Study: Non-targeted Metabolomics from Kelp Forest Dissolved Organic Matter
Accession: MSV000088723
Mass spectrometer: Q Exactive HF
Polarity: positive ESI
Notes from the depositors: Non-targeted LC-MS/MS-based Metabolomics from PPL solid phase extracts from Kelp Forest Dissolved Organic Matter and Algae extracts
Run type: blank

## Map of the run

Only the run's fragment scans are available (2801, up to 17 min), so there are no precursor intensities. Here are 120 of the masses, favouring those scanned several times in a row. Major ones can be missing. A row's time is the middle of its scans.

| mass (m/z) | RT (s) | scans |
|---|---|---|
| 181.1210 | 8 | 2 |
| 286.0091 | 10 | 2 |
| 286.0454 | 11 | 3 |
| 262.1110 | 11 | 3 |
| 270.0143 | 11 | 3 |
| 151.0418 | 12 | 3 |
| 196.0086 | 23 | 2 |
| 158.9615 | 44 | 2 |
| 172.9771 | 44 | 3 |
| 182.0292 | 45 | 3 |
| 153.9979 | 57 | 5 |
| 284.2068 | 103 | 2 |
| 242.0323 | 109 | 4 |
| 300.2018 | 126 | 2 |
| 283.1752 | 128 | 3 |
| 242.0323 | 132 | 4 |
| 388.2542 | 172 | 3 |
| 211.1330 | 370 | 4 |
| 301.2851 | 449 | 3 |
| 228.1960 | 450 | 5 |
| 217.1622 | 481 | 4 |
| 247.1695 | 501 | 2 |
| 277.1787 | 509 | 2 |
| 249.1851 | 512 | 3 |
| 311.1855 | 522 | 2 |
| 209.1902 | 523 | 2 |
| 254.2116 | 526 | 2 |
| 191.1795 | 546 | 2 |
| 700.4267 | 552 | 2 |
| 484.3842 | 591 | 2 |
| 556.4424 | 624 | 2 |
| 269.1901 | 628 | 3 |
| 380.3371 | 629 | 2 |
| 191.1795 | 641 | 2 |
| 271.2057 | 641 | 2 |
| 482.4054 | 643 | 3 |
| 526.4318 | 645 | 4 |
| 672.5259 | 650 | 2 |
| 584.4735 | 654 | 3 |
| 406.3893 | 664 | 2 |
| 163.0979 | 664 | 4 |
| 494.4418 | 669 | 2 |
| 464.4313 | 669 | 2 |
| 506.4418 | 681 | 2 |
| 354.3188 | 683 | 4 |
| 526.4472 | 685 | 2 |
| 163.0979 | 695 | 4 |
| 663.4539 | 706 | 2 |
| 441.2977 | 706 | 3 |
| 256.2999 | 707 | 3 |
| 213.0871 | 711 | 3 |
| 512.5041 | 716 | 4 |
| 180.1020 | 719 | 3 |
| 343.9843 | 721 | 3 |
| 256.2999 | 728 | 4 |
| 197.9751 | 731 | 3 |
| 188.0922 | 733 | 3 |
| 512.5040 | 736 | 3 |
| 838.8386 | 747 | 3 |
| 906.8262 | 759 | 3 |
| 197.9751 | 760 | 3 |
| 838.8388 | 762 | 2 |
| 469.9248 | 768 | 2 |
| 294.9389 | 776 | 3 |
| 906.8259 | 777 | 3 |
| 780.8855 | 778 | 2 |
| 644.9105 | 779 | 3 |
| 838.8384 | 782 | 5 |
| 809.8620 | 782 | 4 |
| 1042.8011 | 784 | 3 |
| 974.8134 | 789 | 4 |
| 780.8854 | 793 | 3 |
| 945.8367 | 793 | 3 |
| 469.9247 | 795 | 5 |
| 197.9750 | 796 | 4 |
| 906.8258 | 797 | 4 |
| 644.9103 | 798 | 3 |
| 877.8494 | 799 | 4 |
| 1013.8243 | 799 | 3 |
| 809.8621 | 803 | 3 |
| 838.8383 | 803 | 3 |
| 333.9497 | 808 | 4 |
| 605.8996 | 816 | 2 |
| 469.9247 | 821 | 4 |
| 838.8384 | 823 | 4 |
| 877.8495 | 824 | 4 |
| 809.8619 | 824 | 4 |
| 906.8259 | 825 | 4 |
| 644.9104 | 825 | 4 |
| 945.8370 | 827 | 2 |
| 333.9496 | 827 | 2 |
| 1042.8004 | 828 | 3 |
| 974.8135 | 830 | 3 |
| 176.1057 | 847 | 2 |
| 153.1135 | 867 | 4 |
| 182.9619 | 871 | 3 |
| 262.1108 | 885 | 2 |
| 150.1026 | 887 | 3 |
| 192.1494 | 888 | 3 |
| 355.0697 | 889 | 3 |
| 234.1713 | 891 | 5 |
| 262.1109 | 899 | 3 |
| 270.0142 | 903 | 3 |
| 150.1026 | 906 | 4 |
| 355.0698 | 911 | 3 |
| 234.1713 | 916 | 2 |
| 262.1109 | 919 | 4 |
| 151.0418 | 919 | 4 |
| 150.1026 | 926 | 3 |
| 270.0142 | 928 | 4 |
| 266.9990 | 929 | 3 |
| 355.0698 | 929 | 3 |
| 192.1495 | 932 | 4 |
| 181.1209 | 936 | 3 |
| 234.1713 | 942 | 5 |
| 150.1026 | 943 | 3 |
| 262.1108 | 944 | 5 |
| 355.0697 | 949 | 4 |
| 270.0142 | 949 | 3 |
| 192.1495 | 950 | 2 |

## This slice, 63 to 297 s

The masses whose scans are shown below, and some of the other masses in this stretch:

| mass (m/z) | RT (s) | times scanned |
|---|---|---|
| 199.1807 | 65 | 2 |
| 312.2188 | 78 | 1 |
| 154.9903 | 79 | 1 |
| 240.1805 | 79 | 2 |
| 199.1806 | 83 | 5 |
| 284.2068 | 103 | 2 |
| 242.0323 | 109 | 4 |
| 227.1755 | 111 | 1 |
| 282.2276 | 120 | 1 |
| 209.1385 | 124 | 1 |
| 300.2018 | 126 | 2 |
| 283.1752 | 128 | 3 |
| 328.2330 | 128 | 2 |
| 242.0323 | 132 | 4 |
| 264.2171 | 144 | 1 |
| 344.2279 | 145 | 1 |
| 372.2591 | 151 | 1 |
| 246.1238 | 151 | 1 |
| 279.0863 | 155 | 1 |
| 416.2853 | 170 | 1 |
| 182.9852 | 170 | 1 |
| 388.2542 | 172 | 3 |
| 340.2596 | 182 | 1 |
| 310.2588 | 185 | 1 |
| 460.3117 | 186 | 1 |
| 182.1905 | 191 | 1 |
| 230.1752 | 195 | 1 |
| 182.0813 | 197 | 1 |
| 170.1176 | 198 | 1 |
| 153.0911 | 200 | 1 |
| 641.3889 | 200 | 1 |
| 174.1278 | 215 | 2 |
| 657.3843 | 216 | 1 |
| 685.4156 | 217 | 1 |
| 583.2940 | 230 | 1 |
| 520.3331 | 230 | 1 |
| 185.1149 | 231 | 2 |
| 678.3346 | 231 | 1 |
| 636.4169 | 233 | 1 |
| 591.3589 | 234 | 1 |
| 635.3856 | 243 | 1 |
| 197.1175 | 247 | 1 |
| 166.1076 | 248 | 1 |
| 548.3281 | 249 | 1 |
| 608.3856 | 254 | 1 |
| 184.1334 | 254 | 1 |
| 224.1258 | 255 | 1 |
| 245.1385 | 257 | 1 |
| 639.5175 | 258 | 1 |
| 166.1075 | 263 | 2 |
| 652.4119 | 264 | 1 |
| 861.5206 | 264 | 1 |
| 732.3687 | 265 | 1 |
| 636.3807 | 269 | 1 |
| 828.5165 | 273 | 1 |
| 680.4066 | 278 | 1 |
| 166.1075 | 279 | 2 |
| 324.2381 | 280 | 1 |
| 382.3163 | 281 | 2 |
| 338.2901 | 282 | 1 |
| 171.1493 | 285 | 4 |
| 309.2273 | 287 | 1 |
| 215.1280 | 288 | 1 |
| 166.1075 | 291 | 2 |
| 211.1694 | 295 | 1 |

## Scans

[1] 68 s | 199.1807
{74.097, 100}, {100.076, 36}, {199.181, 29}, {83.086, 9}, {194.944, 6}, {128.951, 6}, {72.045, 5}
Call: Likely formula C11H22N2O ([M+H]+, ion C11H23N2O+). Class: Organic carbonic acids and derivatives.
Assigned peaks:
- 199.181 C11H23N2O+ precursor
- 100.076 C5H10NO+
- 83.086 C6H11+
- 74.097 C4H12N+
- 72.045 C3H6NO+
Ranked candidates for C11H22N2O [M+H]+:
- 20% 3-cyclohexyl-1,1-diethylurea, CCN(CC)C(=O)NC1CCCCC1
- 80% not listed

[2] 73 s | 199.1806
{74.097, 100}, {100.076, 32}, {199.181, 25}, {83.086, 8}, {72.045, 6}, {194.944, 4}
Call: Likely formula C11H22N2O ([M+H]+, ion C11H23N2O+). Class: Organic carbonic acids and derivatives.
Assigned peaks:
- 199.181 C11H23N2O+ precursor
- 100.076 C5H10NO+
- 83.086 C6H11+
- 74.097 C4H12N+
- 72.045 C3H6NO+
Ranked candidates for C11H22N2O [M+H]+:
- 20% 3-cyclohexyl-1,1-diethylurea, CCN(CC)C(=O)NC1CCCCC1
- 80% not listed

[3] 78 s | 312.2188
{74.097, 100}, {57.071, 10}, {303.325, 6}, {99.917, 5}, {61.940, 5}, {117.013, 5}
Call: Low-mass fragments fit 74.097 C4H12N+.

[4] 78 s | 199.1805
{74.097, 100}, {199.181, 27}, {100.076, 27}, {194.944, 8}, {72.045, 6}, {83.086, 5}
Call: Likely formula C11H22N2O ([M+H]+, ion C11H23N2O+). Class: Organic carbonic acids and derivatives.
Assigned peaks:
- 199.181 C11H23N2O+ precursor
- 100.076 C5H10NO+
- 83.086 C6H11+
- 74.097 C4H12N+
- 72.045 C3H6NO+
Ranked candidates for C11H22N2O [M+H]+:
- 20% 3-cyclohexyl-1,1-diethylurea, CCN(CC)C(=O)NC1CCCCC1
- 80% not listed

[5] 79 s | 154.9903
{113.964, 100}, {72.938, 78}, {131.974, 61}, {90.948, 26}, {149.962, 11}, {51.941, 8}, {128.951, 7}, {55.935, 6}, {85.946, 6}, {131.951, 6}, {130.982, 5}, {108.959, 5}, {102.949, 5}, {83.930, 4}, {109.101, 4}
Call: Likely inorganic or metal-containing ion.

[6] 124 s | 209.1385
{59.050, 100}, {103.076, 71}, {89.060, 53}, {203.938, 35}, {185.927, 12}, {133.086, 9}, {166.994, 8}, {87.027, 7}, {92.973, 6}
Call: [M+H]+ of C9H20O5, probably COCCOCCOCCOCCO. Class: Organooxygen compounds.
Assigned peaks:
- 133.086 C6H13O3+
- 103.076 C5H11O2+ (*CCOCCOC)
- 89.060 C4H9O2+
- 59.050 C3H7O+
Ranked candidates for C9H20O5 [M+H]+:
- 80% COCCOCCOCCOCCO
- 20% not listed

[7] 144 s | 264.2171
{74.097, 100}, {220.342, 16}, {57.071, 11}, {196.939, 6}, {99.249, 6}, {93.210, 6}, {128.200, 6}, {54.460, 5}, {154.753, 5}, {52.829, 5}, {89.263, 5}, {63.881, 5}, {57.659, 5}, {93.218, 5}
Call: The ion is C13H30NO4+.
Assigned peaks:
- 74.097 C4H12N+
- 57.071 C4H9+

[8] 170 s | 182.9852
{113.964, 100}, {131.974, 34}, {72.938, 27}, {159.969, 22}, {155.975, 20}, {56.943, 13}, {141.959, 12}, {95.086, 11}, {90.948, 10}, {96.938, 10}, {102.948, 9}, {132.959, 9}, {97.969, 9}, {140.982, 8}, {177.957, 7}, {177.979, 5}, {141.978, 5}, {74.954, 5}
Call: Likely inorganic or metal-containing ion.

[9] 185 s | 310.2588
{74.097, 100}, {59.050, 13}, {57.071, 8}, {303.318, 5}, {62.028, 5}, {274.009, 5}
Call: Low-mass fragments fit 74.097 C4H12N+, 57.071 C4H9+.

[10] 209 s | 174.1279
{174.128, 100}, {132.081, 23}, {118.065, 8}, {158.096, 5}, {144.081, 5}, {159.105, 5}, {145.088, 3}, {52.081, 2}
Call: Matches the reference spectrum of 2,2,4-Trimethyl-1,2-dihydroquinoline. Formula C12H15N, ion [M+H]+, structure CC1=CC(C)(C)Nc2ccccc21. Compound class: Organoheterocyclic compounds > Quinolines and derivatives.
Assigned peaks:
- 174.128 C12H16N+ precursor
- 159.105 C11H13N+•
- 158.096 C11H12N+
- 145.088 C10H11N+•
- 144.081 C10H10N+
- 132.081 C9H10N+
- 118.065 C8H8N+

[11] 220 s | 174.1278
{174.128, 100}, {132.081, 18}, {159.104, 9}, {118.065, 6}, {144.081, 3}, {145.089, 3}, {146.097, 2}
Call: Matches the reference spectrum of 2,2,4-Trimethyl-1,2-dihydroquinoline. Formula C12H15N, ion [M+H]+, structure CC1=CC(C)(C)Nc2ccccc21. (Organoheterocyclic compounds / Quinolines and derivatives).
Assigned peaks:
- 174.128 C12H16N+ precursor
- 159.104 C11H13N+•
- 145.089 C10H11N+•
- 144.081 C10H10N+
- 132.081 C9H10N+
- 118.065 C8H8N+

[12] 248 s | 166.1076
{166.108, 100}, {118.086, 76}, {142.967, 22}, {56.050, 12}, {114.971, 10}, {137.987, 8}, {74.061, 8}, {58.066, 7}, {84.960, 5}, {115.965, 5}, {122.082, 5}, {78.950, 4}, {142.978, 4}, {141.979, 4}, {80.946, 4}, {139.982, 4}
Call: The ion is C6H16NO4+.
Assigned peaks:
- 166.108 C6H16NO4+ precursor
- 122.082 C4H12NO3+
- 118.086 C5H12NO2+
- 74.061 C3H8NO+
- 58.066 C3H8N+
- 56.050 C3H6N+
Ranked candidates for C6H15NO4 [M+H]+:
- 45% 2-hydroxy-N,N-bis(2-hydroxyethyl)ethanamine oxide, [O-][N+](CCO)(CCO)CCO
- 55% not listed

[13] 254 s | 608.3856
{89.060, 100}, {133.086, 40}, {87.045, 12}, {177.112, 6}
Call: [M+NH4]+ of C26H54O14: HO-PEG13-OH, OCCOCCOCCOCCOCCOCCOCCOCCOCCOCCOCCOCCOCCO. Class: Organooxygen compounds.
Assigned peaks:
- 177.112 C8H17O4+ (*CCOCCOCCOCCO)
- 133.086 C6H13O3+ (*CCOCCOCCO)
- 89.060 C4H9O2+ (*CCOCCO)
- 87.045 C4H7O2+
Ranked candidates for C26H54O14 [M+NH4]+:
- 97% HO-PEG13-OH, OCCOCCOCCOCCOCCOCCOCCOCCOCCOCCOCCOCCOCCO
- 3% not listed

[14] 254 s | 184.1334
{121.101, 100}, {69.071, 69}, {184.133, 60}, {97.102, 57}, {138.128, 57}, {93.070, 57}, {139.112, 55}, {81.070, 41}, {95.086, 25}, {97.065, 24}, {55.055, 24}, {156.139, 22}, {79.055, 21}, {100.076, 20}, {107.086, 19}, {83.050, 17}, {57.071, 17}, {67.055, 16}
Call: The ion is C10H18NO2+.
Assigned peaks:
- 184.133 C10H18NO2+ precursor
- 156.139 C9H18NO+
- 139.112 C9H15O+
- 138.128 C9H16N+
- 121.101 C9H13+
- 107.086 C8H11+
- 100.076 C5H10NO+
- 97.102 C7H13+
- 97.065 C6H9O+
- 95.086 C7H11+
- 93.070 C7H9+
- 83.050 C5H7O+
- 81.070 C6H9+
- 79.055 C6H7+
- 69.071 C5H9+
- 67.055 C5H7+
- 57.071 C4H9+
- 55.055 C4H7+
Ranked candidates:
- 5% azacycloundecane-2,11-dione, O=C1CCCCCCCCC(=O)N1 as [M+H]+
- 5% 10-amino-10-oxodecanoic acid, NC(=O)CCCCCCCCC(=O)O as [M+H-H2O]+
- 90% not listed

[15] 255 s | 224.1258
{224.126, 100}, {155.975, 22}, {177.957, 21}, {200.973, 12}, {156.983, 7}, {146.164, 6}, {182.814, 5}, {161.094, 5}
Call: The ion is C10H19NNaO3+. Another ion of the same compound would help confirm this.

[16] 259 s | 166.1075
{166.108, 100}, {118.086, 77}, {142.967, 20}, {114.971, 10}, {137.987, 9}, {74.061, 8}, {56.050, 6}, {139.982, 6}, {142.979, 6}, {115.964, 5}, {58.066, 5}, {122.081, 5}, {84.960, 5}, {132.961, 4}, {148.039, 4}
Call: The ion is C6H16NO4+.
Assigned peaks:
- 166.108 C6H16NO4+ precursor
- 122.081 C4H12NO3+
- 118.086 C5H12NO2+
- 74.061 C3H8NO+
- 58.066 C3H8N+
- 56.050 C3H6N+
Ranked candidates for C6H15NO4 [M+H]+:
- 45% 2-hydroxy-N,N-bis(2-hydroxyethyl)ethanamine oxide, [O-][N+](CCO)(CCO)CCO
- 55% not listed

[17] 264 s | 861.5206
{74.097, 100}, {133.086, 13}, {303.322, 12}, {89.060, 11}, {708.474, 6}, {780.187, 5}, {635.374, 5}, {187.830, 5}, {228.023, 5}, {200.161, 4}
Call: Low-mass fragments fit 133.086 C6H13O3+, 89.060 C4H9O2+, 74.097 C4H12N+.

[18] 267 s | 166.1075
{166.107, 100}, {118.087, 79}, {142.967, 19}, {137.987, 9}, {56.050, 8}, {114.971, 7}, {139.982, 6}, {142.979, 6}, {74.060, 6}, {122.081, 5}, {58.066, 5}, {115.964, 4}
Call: The ion is C6H16NO4+.
Assigned peaks:
- 166.107 C6H16NO4+ precursor
- 122.081 C4H12NO3+
- 118.087 C5H12NO2+
- 74.060 C3H8NO+
- 58.066 C3H8N+
- 56.050 C3H6N+
Ranked candidates for C6H15NO4 [M+H]+:
- 45% 2-hydroxy-N,N-bis(2-hydroxyethyl)ethanamine oxide, [O-][N+](CCO)(CCO)CCO
- 55% not listed

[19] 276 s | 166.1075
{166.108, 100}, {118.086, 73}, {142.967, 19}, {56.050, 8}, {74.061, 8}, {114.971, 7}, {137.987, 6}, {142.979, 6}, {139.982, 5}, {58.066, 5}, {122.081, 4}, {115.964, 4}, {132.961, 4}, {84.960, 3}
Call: The ion is C6H16NO4+.
Assigned peaks:
- 166.108 C6H16NO4+ precursor
- 122.081 C4H12NO3+
- 118.086 C5H12NO2+
- 74.061 C3H8NO+
- 58.066 C3H8N+
- 56.050 C3H6N+
Ranked candidates for C6H15NO4 [M+H]+:
- 45% 2-hydroxy-N,N-bis(2-hydroxyethyl)ethanamine oxide, [O-][N+](CCO)(CCO)CCO
- 55% not listed

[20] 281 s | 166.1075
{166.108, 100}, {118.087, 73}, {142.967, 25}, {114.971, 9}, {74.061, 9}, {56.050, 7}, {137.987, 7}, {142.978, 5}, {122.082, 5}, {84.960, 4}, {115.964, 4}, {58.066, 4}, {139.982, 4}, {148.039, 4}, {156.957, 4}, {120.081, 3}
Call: The ion is C6H16NO4+.
Assigned peaks:
- 166.108 C6H16NO4+ precursor
- 122.082 C4H12NO3+
- 118.087 C5H12NO2+
- 74.061 C3H8NO+
- 58.066 C3H8N+
- 56.050 C3H6N+
Ranked candidates for C6H15NO4 [M+H]+:
- 45% 2-hydroxy-N,N-bis(2-hydroxyethyl)ethanamine oxide, [O-][N+](CCO)(CCO)CCO
- 55% not listed

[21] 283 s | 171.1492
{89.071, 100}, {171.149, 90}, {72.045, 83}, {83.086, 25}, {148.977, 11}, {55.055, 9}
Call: Likely formula C9H18N2O ([M+H]+, ion C9H19N2O+).
Assigned peaks:
- 171.149 C9H19N2O+ precursor
- 89.071 C3H9N2O+
- 83.086 C6H11+
- 72.045 C3H6NO+
- 55.055 C4H7+
Ranked candidates for C9H18N2O [M+H]+:
- 14% 3-Cyclohexyl-1,1-dimethylurea, CN(C)C(=O)NC1CCCCC1
- 86% not listed

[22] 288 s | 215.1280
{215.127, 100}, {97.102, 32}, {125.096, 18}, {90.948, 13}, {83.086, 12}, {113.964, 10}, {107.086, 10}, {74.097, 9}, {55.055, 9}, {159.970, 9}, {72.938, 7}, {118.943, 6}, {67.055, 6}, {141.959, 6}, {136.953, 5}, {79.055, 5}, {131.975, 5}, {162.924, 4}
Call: Tentative composition C11H19O4+.
Assigned peaks:
- 215.127 C11H19O4+ precursor
- 125.096 C8H13O+
- 107.086 C8H11+
- 97.102 C7H13+
- 83.086 C6H11+
- 79.055 C6H7+
- 67.055 C5H7+
- 55.055 C4H7+

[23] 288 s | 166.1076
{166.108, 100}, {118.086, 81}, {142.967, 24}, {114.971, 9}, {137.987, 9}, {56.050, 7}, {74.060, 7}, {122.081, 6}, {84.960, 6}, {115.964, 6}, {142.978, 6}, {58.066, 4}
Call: The ion is C6H16NO4+.
Assigned peaks:
- 166.108 C6H16NO4+ precursor
- 122.081 C4H12NO3+
- 118.086 C5H12NO2+
- 74.060 C3H8NO+
- 58.066 C3H8N+
- 56.050 C3H6N+
Ranked candidates for C6H15NO4 [M+H]+:
- 45% 2-hydroxy-N,N-bis(2-hydroxyethyl)ethanamine oxide, [O-][N+](CCO)(CCO)CCO
- 55% not listed

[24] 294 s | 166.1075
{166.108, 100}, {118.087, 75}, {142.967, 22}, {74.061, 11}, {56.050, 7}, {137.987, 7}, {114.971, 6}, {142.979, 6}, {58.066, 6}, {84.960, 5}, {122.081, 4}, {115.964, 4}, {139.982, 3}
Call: The ion is C6H16NO4+.
Assigned peaks:
- 166.108 C6H16NO4+ precursor
- 122.081 C4H12NO3+
- 118.087 C5H12NO2+
- 74.061 C3H8NO+
- 58.066 C3H8N+
- 56.050 C3H6N+
Ranked candidates for C6H15NO4 [M+H]+:
- 45% 2-hydroxy-N,N-bis(2-hydroxyethyl)ethanamine oxide, [O-][N+](CCO)(CCO)CCO
- 55% not listed

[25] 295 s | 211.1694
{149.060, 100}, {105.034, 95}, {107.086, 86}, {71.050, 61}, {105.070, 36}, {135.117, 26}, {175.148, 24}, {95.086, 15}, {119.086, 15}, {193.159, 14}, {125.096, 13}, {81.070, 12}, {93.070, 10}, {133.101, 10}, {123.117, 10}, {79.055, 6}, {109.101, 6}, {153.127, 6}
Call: Likely formula C13H22O2 ([M+H]+, ion C13H23O2+).
Assigned peaks:
- 193.159 C13H21O+
- 175.148 C13H19+
- 153.127 C10H17O+
- 135.117 C10H15+
- 133.101 C10H13+
- 125.096 C8H13O+
- 123.117 C9H15+
- 109.101 C8H13+
- 107.086 C8H11+
- 105.070 C8H9+
- 95.086 C7H11+
- 93.070 C7H9+
- 81.070 C6H9+
- 79.055 C6H7+
- 71.050 C4H7O+

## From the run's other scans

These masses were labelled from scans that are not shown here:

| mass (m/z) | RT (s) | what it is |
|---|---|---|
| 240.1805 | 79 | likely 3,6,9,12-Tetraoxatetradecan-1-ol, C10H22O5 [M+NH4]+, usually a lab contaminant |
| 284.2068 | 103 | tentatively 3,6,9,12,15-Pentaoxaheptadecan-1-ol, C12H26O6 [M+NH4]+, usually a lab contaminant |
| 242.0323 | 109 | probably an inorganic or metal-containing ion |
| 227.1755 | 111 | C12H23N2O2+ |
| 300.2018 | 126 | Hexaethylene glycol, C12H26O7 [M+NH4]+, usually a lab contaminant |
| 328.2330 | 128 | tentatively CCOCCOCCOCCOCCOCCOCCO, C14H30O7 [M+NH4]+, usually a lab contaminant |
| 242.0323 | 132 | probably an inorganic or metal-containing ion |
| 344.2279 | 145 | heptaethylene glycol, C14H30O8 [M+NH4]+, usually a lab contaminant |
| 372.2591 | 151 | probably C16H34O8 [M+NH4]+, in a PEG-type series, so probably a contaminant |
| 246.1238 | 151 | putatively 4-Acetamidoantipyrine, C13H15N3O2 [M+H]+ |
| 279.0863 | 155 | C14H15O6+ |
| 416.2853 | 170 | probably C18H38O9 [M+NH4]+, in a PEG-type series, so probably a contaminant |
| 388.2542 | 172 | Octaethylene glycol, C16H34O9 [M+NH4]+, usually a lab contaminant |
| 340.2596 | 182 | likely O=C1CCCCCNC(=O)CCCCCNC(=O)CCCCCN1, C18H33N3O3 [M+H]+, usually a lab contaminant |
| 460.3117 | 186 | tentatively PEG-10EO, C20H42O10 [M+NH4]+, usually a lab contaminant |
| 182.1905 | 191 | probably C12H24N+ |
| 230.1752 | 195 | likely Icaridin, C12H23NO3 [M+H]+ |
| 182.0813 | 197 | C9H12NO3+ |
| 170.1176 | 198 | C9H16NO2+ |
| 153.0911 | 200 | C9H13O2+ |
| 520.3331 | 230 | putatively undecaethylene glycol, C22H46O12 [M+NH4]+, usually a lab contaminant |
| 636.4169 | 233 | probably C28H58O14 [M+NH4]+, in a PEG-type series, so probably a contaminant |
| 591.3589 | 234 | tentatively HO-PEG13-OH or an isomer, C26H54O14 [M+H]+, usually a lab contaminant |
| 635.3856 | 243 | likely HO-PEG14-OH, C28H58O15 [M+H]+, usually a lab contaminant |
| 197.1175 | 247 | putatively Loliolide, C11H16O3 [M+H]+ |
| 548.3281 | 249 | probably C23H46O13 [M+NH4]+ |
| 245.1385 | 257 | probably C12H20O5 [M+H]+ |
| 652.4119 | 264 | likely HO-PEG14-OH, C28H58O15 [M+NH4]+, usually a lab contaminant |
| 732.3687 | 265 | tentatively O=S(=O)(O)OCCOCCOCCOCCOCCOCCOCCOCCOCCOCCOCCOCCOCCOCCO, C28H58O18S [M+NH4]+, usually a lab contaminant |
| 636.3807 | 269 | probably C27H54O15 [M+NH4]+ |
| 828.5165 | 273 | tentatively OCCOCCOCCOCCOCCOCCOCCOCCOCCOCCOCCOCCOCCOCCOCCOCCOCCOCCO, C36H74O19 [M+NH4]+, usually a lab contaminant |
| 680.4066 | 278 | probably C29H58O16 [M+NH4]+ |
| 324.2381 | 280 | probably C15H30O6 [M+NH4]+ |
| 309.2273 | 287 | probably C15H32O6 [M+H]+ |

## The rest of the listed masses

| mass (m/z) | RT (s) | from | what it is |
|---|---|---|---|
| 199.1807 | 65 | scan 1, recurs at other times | probably C11H22N2O [M+H]+ (perhaps background, or a peak's tail) |
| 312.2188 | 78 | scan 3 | no label |
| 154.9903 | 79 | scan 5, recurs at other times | probably an inorganic or metal-containing ion (perhaps background, or a peak's tail) |
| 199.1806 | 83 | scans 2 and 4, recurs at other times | probably C11H22N2O [M+H]+ (perhaps background, or a peak's tail) |
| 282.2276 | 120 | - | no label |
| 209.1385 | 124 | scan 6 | likely COCCOCCOCCOCCO, C9H20O5 [M+H]+, usually a lab contaminant |
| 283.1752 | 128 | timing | probably [M+H]+ of the molecule that gives 300.2018 (Hexaethylene glycol), usually a lab contaminant |
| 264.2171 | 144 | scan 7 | C13H30NO4+ |
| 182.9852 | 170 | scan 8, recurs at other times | probably an inorganic or metal-containing ion (perhaps background, or a peak's tail) |
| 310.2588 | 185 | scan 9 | no label |
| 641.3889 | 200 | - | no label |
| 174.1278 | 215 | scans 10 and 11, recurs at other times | putatively 2,2,4-Trimethyl-1,2-dihydroquinoline, C12H15N [M+H]+, usually a lab contaminant (perhaps background, or a peak's tail) |
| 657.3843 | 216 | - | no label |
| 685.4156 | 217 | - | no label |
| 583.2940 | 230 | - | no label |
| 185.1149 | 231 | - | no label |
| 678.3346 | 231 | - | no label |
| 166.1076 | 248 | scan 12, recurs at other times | C6H16NO4+ (perhaps background, or a peak's tail) |
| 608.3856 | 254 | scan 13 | HO-PEG13-OH, C26H54O14 [M+NH4]+, usually a lab contaminant |
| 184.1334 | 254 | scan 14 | C10H18NO2+ |
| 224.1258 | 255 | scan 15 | probably C10H19NNaO3+ |
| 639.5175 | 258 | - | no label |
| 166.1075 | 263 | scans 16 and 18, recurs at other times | C6H16NO4+ (perhaps background, or a peak's tail) |
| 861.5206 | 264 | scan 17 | no label |
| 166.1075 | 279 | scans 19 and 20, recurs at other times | C6H16NO4+ (perhaps background, or a peak's tail) |
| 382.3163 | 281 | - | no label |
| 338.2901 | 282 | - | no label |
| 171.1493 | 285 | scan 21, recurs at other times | probably C9H18N2O [M+H]+ (perhaps background, or a peak's tail) |
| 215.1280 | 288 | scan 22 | tentatively C11H19O4+ |
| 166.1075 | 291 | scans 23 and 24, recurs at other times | C6H16NO4+ (perhaps background, or a peak's tail) |
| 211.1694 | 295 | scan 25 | probably C13H22O2 [M+H]+ |

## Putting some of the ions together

- At 126 s, 2 masses probably come from one molecule, Hexaethylene glycol (C12H26O7), usually a lab contaminant: 300.2018 [M+NH4]+ and 283.1752 [M+H]+.